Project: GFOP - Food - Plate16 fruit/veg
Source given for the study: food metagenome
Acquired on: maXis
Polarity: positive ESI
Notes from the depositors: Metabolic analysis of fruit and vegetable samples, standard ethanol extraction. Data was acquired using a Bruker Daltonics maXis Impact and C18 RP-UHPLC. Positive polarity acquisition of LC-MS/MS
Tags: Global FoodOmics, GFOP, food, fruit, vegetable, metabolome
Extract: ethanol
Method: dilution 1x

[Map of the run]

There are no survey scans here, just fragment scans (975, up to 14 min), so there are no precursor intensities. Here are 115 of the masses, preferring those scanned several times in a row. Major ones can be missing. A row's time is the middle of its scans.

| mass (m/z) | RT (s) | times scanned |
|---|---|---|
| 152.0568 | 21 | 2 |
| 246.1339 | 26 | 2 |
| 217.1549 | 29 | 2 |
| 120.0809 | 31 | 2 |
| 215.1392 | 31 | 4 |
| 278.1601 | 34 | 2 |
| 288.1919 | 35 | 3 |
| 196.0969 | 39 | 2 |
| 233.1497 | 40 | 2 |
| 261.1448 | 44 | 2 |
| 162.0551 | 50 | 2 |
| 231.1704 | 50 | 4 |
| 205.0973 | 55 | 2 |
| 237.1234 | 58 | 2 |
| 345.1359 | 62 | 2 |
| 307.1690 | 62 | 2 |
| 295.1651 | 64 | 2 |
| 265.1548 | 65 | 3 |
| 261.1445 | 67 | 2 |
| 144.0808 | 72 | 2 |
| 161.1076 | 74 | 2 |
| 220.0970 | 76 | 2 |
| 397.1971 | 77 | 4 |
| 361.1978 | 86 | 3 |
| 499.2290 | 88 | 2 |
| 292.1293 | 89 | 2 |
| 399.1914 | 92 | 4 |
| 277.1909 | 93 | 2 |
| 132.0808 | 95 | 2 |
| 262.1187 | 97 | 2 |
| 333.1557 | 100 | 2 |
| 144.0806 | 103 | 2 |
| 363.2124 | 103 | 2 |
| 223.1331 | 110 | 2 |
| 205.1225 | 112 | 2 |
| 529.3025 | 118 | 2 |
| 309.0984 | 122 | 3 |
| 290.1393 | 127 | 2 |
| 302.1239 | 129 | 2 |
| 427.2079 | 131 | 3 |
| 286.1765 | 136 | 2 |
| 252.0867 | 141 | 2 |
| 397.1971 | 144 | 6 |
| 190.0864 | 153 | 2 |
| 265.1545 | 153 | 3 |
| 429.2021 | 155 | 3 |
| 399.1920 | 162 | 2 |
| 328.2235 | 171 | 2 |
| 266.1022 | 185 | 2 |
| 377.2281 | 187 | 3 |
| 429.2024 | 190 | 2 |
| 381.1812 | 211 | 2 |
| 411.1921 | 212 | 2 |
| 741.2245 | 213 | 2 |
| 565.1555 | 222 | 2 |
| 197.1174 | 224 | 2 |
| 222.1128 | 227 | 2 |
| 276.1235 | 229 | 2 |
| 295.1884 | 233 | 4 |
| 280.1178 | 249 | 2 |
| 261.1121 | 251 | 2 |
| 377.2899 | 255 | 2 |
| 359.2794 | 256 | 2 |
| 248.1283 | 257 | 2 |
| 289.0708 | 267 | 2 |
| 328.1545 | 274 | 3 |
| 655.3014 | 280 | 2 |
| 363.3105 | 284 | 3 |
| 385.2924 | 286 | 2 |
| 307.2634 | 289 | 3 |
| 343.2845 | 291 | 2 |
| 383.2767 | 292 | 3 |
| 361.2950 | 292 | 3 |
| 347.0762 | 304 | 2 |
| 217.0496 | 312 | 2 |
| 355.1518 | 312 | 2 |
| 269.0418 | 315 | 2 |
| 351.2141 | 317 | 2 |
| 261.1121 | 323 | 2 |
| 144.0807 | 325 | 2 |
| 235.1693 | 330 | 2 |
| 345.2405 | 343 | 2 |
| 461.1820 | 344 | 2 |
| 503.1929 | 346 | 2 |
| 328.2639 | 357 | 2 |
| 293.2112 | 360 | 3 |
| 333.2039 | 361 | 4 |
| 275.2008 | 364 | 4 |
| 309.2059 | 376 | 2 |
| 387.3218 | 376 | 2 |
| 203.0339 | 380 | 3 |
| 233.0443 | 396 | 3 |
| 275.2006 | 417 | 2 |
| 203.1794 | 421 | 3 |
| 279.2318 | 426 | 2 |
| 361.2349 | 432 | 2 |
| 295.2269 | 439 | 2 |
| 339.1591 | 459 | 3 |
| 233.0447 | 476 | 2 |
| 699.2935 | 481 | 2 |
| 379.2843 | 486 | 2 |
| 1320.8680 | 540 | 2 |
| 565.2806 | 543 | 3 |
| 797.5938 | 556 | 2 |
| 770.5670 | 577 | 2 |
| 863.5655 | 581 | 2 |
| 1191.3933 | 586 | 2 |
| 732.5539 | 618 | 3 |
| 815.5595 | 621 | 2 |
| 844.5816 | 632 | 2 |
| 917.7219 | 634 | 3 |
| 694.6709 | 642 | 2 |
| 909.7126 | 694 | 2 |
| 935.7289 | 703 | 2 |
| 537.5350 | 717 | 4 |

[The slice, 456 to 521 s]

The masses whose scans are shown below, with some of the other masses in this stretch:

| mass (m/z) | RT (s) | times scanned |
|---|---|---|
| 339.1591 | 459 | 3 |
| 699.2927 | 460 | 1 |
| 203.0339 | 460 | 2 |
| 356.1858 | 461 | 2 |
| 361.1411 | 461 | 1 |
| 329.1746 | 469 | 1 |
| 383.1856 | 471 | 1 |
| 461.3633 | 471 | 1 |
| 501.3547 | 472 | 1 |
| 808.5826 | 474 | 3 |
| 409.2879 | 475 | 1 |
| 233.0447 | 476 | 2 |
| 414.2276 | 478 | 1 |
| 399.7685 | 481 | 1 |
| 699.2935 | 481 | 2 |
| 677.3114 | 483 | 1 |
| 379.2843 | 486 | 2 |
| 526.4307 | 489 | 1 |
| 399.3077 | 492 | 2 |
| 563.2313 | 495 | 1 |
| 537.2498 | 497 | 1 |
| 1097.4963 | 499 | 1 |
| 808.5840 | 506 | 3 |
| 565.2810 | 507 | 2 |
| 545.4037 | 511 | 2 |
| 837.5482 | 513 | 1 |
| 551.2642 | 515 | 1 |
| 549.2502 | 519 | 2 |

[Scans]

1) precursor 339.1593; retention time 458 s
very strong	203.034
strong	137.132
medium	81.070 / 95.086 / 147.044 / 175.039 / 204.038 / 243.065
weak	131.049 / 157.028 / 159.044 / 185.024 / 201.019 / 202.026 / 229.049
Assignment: Likely 8-geranyloxypsoralen, CC(C)=CCCC(C)=CCOc1c2occc2cc2ccc(=O)oc12 or a close isomer (C21H22O4, [M+H]+). Likely class: Coumarins and derivatives.
Candidates for C21H22O4 [M+H]+, with the chance of each:
  8-geranyloxypsoralen, CC(C)=CCCC(C)=CCOc1c2occc2cc2ccc(=O)oc12, p=0.26
  CC1=C(COc2c3occc3cc3ccc(=O)oc23)CC(C)(C)CC1, p=0.08
  none of these, p=0.66
Peak formulas, by exact mass:
  81.070: C6H9+
  95.086: C7H11+
  137.132: C10H17+
  147.044: C9H7O2+ (C12H16O2 lost)
  175.039: C10H7O3+ (C11H16O lost)
  203.034: C11H7O4+ (C10H16 lost)
  243.065: C14H11O4+ (C7H12 lost)

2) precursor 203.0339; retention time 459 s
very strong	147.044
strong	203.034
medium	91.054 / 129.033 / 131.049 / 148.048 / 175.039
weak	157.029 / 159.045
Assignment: The ion is C11H7O4+.
Peak formulas, by exact mass:
  129.033: C9H5O+ (C2H2O3 lost)
  131.049: C9H7O+ (C2O3 lost)
  147.044: C9H7O2+ (C2O2 lost)
  175.039: C10H7O3+ (CO lost)
  203.034: C11H7O4+ precursor

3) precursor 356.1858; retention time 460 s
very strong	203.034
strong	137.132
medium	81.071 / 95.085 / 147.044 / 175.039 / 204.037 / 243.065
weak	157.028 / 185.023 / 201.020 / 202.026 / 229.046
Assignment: Appears at about the same time as scan 1, and the two masses fit one molecule, C21H22O4, as [M+H]+ there and [M+NH4]+ here. Tentative: 8-geranyloxypsoralen (C21H22O4, [M+NH4]+), CC(C)=CCCC(C)=CCOc1c2occc2cc2ccc(=O)oc12, or a close isomer.
Peak formulas, by exact mass:
  81.071: C6H9+
  95.085: C7H11+
  137.132: C10H17+
  147.044: C9H7O2+
  175.039: C10H7O3+ (C11H19NO lost)
  203.034: C11H7O4+ (C10H19N lost)
  243.065: C14H11O4+ (C7H15N lost)

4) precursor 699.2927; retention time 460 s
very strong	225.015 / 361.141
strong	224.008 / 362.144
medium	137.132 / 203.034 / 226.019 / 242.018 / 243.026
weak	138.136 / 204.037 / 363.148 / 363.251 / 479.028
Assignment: Comes out with scan 1, and the two masses fit one molecule, C21H22O4, as [M+H]+ there and [2M+Na]+ here. So this ion is probably C42H44NaO8+.
Peak formulas, by exact mass:
  137.132: C10H17+
  203.034: C11H7O4+
  225.015: C11H6NaO4+
  243.026: C11H8NaO5+
  361.141: C21H22NaO4+

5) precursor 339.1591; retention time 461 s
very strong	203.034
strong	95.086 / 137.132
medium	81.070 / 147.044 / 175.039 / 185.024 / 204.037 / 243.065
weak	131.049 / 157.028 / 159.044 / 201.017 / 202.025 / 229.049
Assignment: Likely 8-geranyloxypsoralen, CC(C)=CCCC(C)=CCOc1c2occc2cc2ccc(=O)oc12 or a close isomer (C21H22O4, [M+H]+).
Candidates for C21H22O4 [M+H]+, with the chance of each:
  8-geranyloxypsoralen, CC(C)=CCCC(C)=CCOc1c2occc2cc2ccc(=O)oc12, p=0.26
  CC1=C(COc2c3occc3cc3ccc(=O)oc23)CC(C)(C)CC1, p=0.08
  none of these, p=0.66
Peak formulas, by exact mass:
  81.070: C6H9+
  95.086: C7H11+
  137.132: C10H17+
  147.044: C9H7O2+ (C12H16O2 lost)
  175.039: C10H7O3+ (C11H16O lost)
  203.034: C11H7O4+ (C10H16 lost)
  243.065: C14H11O4+ (C7H12 lost)

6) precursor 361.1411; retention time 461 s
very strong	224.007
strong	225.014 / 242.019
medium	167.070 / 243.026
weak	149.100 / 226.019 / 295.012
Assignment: Comes out with scan 1, and the two masses fit one molecule, C21H22O4, as [M+H]+ there and [M+Na]+ here. The ion is then C21H22NaO4+.

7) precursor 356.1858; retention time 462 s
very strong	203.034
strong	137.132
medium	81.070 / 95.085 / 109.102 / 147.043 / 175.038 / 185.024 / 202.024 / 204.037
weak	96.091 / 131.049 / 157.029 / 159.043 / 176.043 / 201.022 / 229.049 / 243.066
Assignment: Appears at about the same time as scan 1, and together they fit one molecule, C21H22O4, as [M+H]+ there and [M+NH4]+ here. Tentatively 8-geranyloxypsoralen, CC(C)=CCCC(C)=CCOc1c2occc2cc2ccc(=O)oc12 (C21H22O4, [M+NH4]+). Likely class: Prenol lipids.
Candidates for C21H22O4 [M+NH4]+, with the chance of each:
  8-geranyloxypsoralen, CC(C)=CCCC(C)=CCOc1c2occc2cc2ccc(=O)oc12, p=0.59
  Bergamottin, CC(C)=CCCC(C)=CCOc1c2ccoc2cc2oc(=O)ccc12, p=0.11
  CC=C(C)CCC=C(C)COc1cc2cc3ccoc3cc2oc1=O, p=0.03
  none of these, p=0.27
Peak formulas, by exact mass:
  81.070: C6H9+
  95.085: C7H11+
  109.102: C8H13+
  137.132: C10H17+
  147.043: C9H7O2+
  175.038: C10H7O3+ (C11H19NO lost)
  203.034: C11H7O4+ (C10H19N lost)

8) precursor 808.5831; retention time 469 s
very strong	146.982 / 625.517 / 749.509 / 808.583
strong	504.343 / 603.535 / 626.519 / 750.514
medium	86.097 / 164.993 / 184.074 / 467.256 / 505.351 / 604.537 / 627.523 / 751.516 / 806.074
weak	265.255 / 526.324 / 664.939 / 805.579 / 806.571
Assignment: C44H84NNaO8P+; most likely C44H84NO8P as [M+Na]+. No structure assigned.
Peak formulas, by exact mass:
  86.097: C5H12N+
  146.982: C2H5NaO4P+
  164.993: C2H7NaO5P+
  504.343: C24H52NNaO6P+
  603.535: C39H71O4+
  749.509: C41H75NaO8P+ (C3H9N lost)
  808.583: C44H84NNaO8P+ precursor

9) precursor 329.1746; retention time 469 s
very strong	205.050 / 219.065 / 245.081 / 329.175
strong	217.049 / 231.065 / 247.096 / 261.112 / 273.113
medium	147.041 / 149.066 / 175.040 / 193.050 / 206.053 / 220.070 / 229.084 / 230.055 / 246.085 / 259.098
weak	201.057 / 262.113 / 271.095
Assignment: C20H25O4+; most likely C20H24O4 as [M+H]+. No structure assigned.
Peak formulas, by exact mass:
  175.040: C10H7O3+ (C10H18O lost)
  193.050: C10H9O4+ (C10H16 lost)
  205.050: C11H9O4+ (C9H16 lost)
  217.049: C12H9O4+ (C8H16 lost)
  219.065: C12H11O4+ (C8H14 lost)
  231.065: C13H11O4+ (C7H14 lost)
  245.081: C14H13O4+ (C6H12 lost)
  247.096: C14H15O4+ (C6H10 lost)
  261.112: C15H17O4+ (C5H8 lost)
  273.113: C16H17O4+ (C4H8 lost)
  329.175: C20H25O4+ precursor

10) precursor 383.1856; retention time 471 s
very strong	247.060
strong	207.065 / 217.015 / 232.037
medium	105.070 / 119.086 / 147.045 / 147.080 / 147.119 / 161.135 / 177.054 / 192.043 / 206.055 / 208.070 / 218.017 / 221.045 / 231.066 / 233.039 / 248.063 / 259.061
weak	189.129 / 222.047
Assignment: C23H27O5+; most likely C23H26O5 as [M+H]+. No structure assigned.
Peak formulas, by exact mass:
  105.070: C8H9+
  119.086: C9H11+
  147.045: C9H7O2+
  147.080: C10H11O+
  177.054: C10H9O3+
  207.065: C11H11O4+ (C12H16O lost)
  221.045: C11H9O5+ (C12H18 lost)
  231.066: C13H11O4+ (C10H16O lost)
  232.037: C12H8O5+•
  247.060: C13H11O5+ (C10H16 lost)
  259.061: C14H11O5+ (C9H16 lost)

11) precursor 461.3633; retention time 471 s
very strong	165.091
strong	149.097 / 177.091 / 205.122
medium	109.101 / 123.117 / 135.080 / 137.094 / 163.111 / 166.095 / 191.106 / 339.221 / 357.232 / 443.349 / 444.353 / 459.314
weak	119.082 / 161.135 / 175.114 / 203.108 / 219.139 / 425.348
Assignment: C29H49O4+; most likely C29H48O4 as [M+H]+. No structure assigned.
Candidates for C29H48O4 [M+H]+, with the chance of each:
  13'-carboxy-alpha-tocopherol, Cc1c(C)c2c(c(C)c1O)CCC(C)(CCCC(C)CCCC(C)CCCC(C)C(=O)O)O2, p=0.47
  Cc1c(O)cc2c(c1C)OC(C)(CCCC(C)C(CCC(C)CCCC(C)C)C(=O)O)CC2, p=0.05
  none of these, p=0.48
Peak formulas, by exact mass:
  109.101: C8H13+
  123.117: C9H15+
  135.080: C9H11O+
  163.111: C11H15O+
  165.091: C10H13O2+
  177.091: C11H13O2+
  191.106: C12H15O2+
  205.122: C13H17O2+

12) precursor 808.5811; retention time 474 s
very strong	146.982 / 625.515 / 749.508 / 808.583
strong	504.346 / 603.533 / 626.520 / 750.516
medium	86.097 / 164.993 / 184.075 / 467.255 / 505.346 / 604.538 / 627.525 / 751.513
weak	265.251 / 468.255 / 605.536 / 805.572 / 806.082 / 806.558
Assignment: C44H84NNaO8P+; most likely C44H84NO8P as [M+Na]+. No structure assigned.
Peak formulas, by exact mass:
  86.097: C5H12N+
  146.982: C2H5NaO4P+
  164.993: C2H7NaO5P+
  265.251: C16H34NaO+
  467.255: C23H41NaO6P+
  504.346: C26H51NO6P+
  749.508: C41H75NaO8P+ (C3H9N lost)
  750.516: C41H76NaO8P+•
  808.583: C44H84NNaO8P+ precursor

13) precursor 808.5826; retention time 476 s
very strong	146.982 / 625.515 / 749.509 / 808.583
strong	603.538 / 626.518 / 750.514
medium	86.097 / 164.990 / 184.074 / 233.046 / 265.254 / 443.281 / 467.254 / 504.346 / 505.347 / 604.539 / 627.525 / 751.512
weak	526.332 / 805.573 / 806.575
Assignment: The ion is C44H84NNaO8P+. Likely class: Glycerophospholipids.
Peak formulas, by exact mass:
  86.097: C5H12N+
  146.982: C2H5NaO4P+
  467.254: C23H41NaO6P+
  504.346: C26H51NO6P+
  603.538: C42H69NO+•
  749.509: C41H75NaO8P+ (C3H9N lost)

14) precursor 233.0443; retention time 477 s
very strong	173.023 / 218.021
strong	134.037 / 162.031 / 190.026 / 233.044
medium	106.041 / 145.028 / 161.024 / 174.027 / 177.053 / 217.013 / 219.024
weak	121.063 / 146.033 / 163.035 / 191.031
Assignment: Level 3: related to the [M+H]+ ion of methoxsalen, COc1c2occc2cc2ccc(=O)oc12, with +O (+15.9949 Da). Formula C12H8O5, [M+H]+. The formula is firmer than the structure.
Peak formulas, by exact mass:
  134.037: C8H6O2+•
  145.028: C9H5O2+ (C3H4O3 lost)
  161.024: C9H5O3+ (C3H4O2 lost)
  162.031: C9H6O3+•
  190.026: C10H6O4+•
  218.021: C11H6O5+•
  233.044: C12H9O5+ precursor

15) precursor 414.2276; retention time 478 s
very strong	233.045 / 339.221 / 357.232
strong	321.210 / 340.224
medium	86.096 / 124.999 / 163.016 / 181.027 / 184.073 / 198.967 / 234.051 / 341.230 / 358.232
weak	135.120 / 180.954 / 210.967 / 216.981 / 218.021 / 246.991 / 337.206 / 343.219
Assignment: Best ion formula, uncertain: C24H32NO5+.
Peak formulas, by exact mass:
  86.096: C5H12N+
  233.045: C12H9O5+ (C12H23N lost)
  321.210: C22H27NO+•
  339.221: C22H29NO2+•

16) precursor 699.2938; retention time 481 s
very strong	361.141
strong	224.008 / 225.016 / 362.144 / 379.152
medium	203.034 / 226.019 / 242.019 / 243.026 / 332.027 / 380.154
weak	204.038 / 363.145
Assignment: The ion is C42H44NaO8+. Likely class: Prenol lipids.
Peak formulas, by exact mass:
  203.034: C11H7O4+
  225.016: C11H6NaO4+
  243.026: C11H8NaO5+
  361.141: C21H22NaO4+
  379.152: C21H24NaO5+

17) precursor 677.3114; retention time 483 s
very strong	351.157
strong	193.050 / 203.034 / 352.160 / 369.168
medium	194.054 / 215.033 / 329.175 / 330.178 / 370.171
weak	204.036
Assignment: The ion is C42H45O8+. This ion alone may not settle the call.

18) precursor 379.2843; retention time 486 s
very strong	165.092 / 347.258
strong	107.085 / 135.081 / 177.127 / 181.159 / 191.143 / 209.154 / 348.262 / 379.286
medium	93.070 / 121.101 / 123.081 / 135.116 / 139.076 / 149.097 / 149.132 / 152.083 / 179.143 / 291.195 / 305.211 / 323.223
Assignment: The ion is C23H39O4+.
Peak formulas, by exact mass:
  93.070: C7H9+
  107.085: C8H11+
  121.101: C9H13+
  123.081: C8H11O+
  135.081: C9H11O+
  135.116: C10H15+
  139.076: C8H11O2+
  149.097: C10H13O+
  149.132: C11H17+
  152.083: C9H12O2+•
  165.092: C10H13O2+
  177.127: C12H17O+
  179.143: C12H19O+
  181.159: C12H21O+ (C11H18O3 lost)
  191.143: C13H19O+ (C10H20O3 lost)
  209.154: C13H21O2+ (C10H18O2 lost)
  291.195: C18H27O3+ (C5H12O lost)
  305.211: C19H29O3+ (C4H10O lost)
  347.258: C22H35O3+ (CH4O lost)
  379.286: C23H39O4+ precursor

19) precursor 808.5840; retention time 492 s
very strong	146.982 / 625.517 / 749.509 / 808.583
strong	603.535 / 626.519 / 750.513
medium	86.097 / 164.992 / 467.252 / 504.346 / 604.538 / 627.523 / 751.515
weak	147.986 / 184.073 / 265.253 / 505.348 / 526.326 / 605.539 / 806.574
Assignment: C44H84NNaO8P+; most likely C44H84NO8P as [M+Na]+. No structure assigned.
Peak formulas, by exact mass:
  86.097: C5H12N+
  146.982: C2H5NaO4P+
  164.992: C2H7NaO5P+
  265.253: C18H33O+
  467.252: C23H41NaO6P+
  504.346: C26H51NO6P+
  526.326: C26H50NNaO6P+
  603.535: C39H71O4+
  749.509: C41H75NaO8P+ (C3H9N lost)
  808.583: C44H84NNaO8P+ precursor

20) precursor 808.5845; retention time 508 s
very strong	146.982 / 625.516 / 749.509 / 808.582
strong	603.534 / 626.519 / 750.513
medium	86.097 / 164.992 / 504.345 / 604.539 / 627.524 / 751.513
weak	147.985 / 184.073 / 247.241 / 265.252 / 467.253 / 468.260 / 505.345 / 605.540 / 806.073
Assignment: C44H84NNaO8P+; most likely C44H84NO8P as [M+Na]+. No structure assigned.
Peak formulas, by exact mass:
  86.097: C5H12N+
  146.982: C2H5NaO4P+
  164.992: C2H7NaO5P+
  265.252: C18H33O+
  467.253: C23H41NaO6P+
  504.345: C26H51NO6P+
  749.509: C41H75NaO8P+ (C3H9N lost)
  808.582: C44H84NNaO8P+ precursor

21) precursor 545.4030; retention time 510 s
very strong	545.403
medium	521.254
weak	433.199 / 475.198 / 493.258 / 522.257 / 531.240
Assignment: Best ion formula, uncertain: C28H58NaO8+. This ion alone may not settle the call.

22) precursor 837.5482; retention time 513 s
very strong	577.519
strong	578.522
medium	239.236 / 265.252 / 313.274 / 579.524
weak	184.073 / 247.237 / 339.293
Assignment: C43H82O13P+; most likely C43H81O13P as [M+H]+. No structure assigned. Likely class: Glycerophospholipids.
Peak formulas, by exact mass:
  265.252: C18H33O+
  313.274: C19H37O3+
  577.519: C37H69O4+

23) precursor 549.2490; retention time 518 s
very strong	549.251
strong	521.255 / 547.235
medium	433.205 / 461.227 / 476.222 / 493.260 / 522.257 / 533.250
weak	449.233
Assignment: Neutral losses: CO to 521.255.

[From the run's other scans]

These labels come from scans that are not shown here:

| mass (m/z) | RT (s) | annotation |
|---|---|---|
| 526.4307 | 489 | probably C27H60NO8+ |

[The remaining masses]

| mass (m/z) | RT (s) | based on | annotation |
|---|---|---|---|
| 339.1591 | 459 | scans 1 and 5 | likely 8-geranyloxypsoralen or an isomer, C21H22O4 [M+H]+ |
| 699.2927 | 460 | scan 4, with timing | probably [2M+Na]+ of the molecule that gives 339.1591 (likely 8-geranyloxypsoralen or an isomer) |
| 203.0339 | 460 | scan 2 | C11H7O4+ |
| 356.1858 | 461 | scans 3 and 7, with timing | probably [M+NH4]+ of the molecule that gives 339.1591 (likely 8-geranyloxypsoralen or an isomer) |
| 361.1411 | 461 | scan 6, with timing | probably [M+Na]+ of the molecule that gives 339.1591 (likely 8-geranyloxypsoralen or an isomer) |
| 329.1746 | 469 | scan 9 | probably C20H24O4 [M+H]+ |
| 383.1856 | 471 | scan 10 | probably C23H26O5 [M+H]+ |
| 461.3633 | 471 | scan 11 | probably C29H48O4 [M+H]+ |
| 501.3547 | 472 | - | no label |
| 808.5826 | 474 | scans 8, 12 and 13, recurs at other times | probably C44H84NO8P [M+Na]+ (perhaps background, or a peak's tail) |
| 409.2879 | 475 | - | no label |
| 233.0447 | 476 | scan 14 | probably C12H8O5 [M+H]+ |
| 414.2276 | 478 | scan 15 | tentatively C24H32NO5+ |
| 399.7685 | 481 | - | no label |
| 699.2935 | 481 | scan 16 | C42H44NaO8+ |
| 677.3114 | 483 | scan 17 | probably C42H45O8+ |
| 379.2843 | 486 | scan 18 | C23H39O4+ |
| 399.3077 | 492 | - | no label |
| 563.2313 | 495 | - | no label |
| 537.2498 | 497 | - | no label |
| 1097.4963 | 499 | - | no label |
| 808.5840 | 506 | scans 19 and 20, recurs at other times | probably C44H84NO8P [M+Na]+ (perhaps background, or a peak's tail) |
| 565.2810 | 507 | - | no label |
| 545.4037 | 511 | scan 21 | tentatively C28H58NaO8+ |
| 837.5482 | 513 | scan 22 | probably C43H81O13P [M+H]+ |
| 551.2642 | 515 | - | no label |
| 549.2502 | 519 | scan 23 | no label |

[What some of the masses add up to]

- At 459 s, 4 masses probably come from one molecule, likely 8-geranyloxypsoralen or an isomer (C21H22O4): 339.1591 [M+H]+, 361.1411 [M+Na]+, 356.1858 [M+NH4]+ and 699.2927 [2M+Na]+.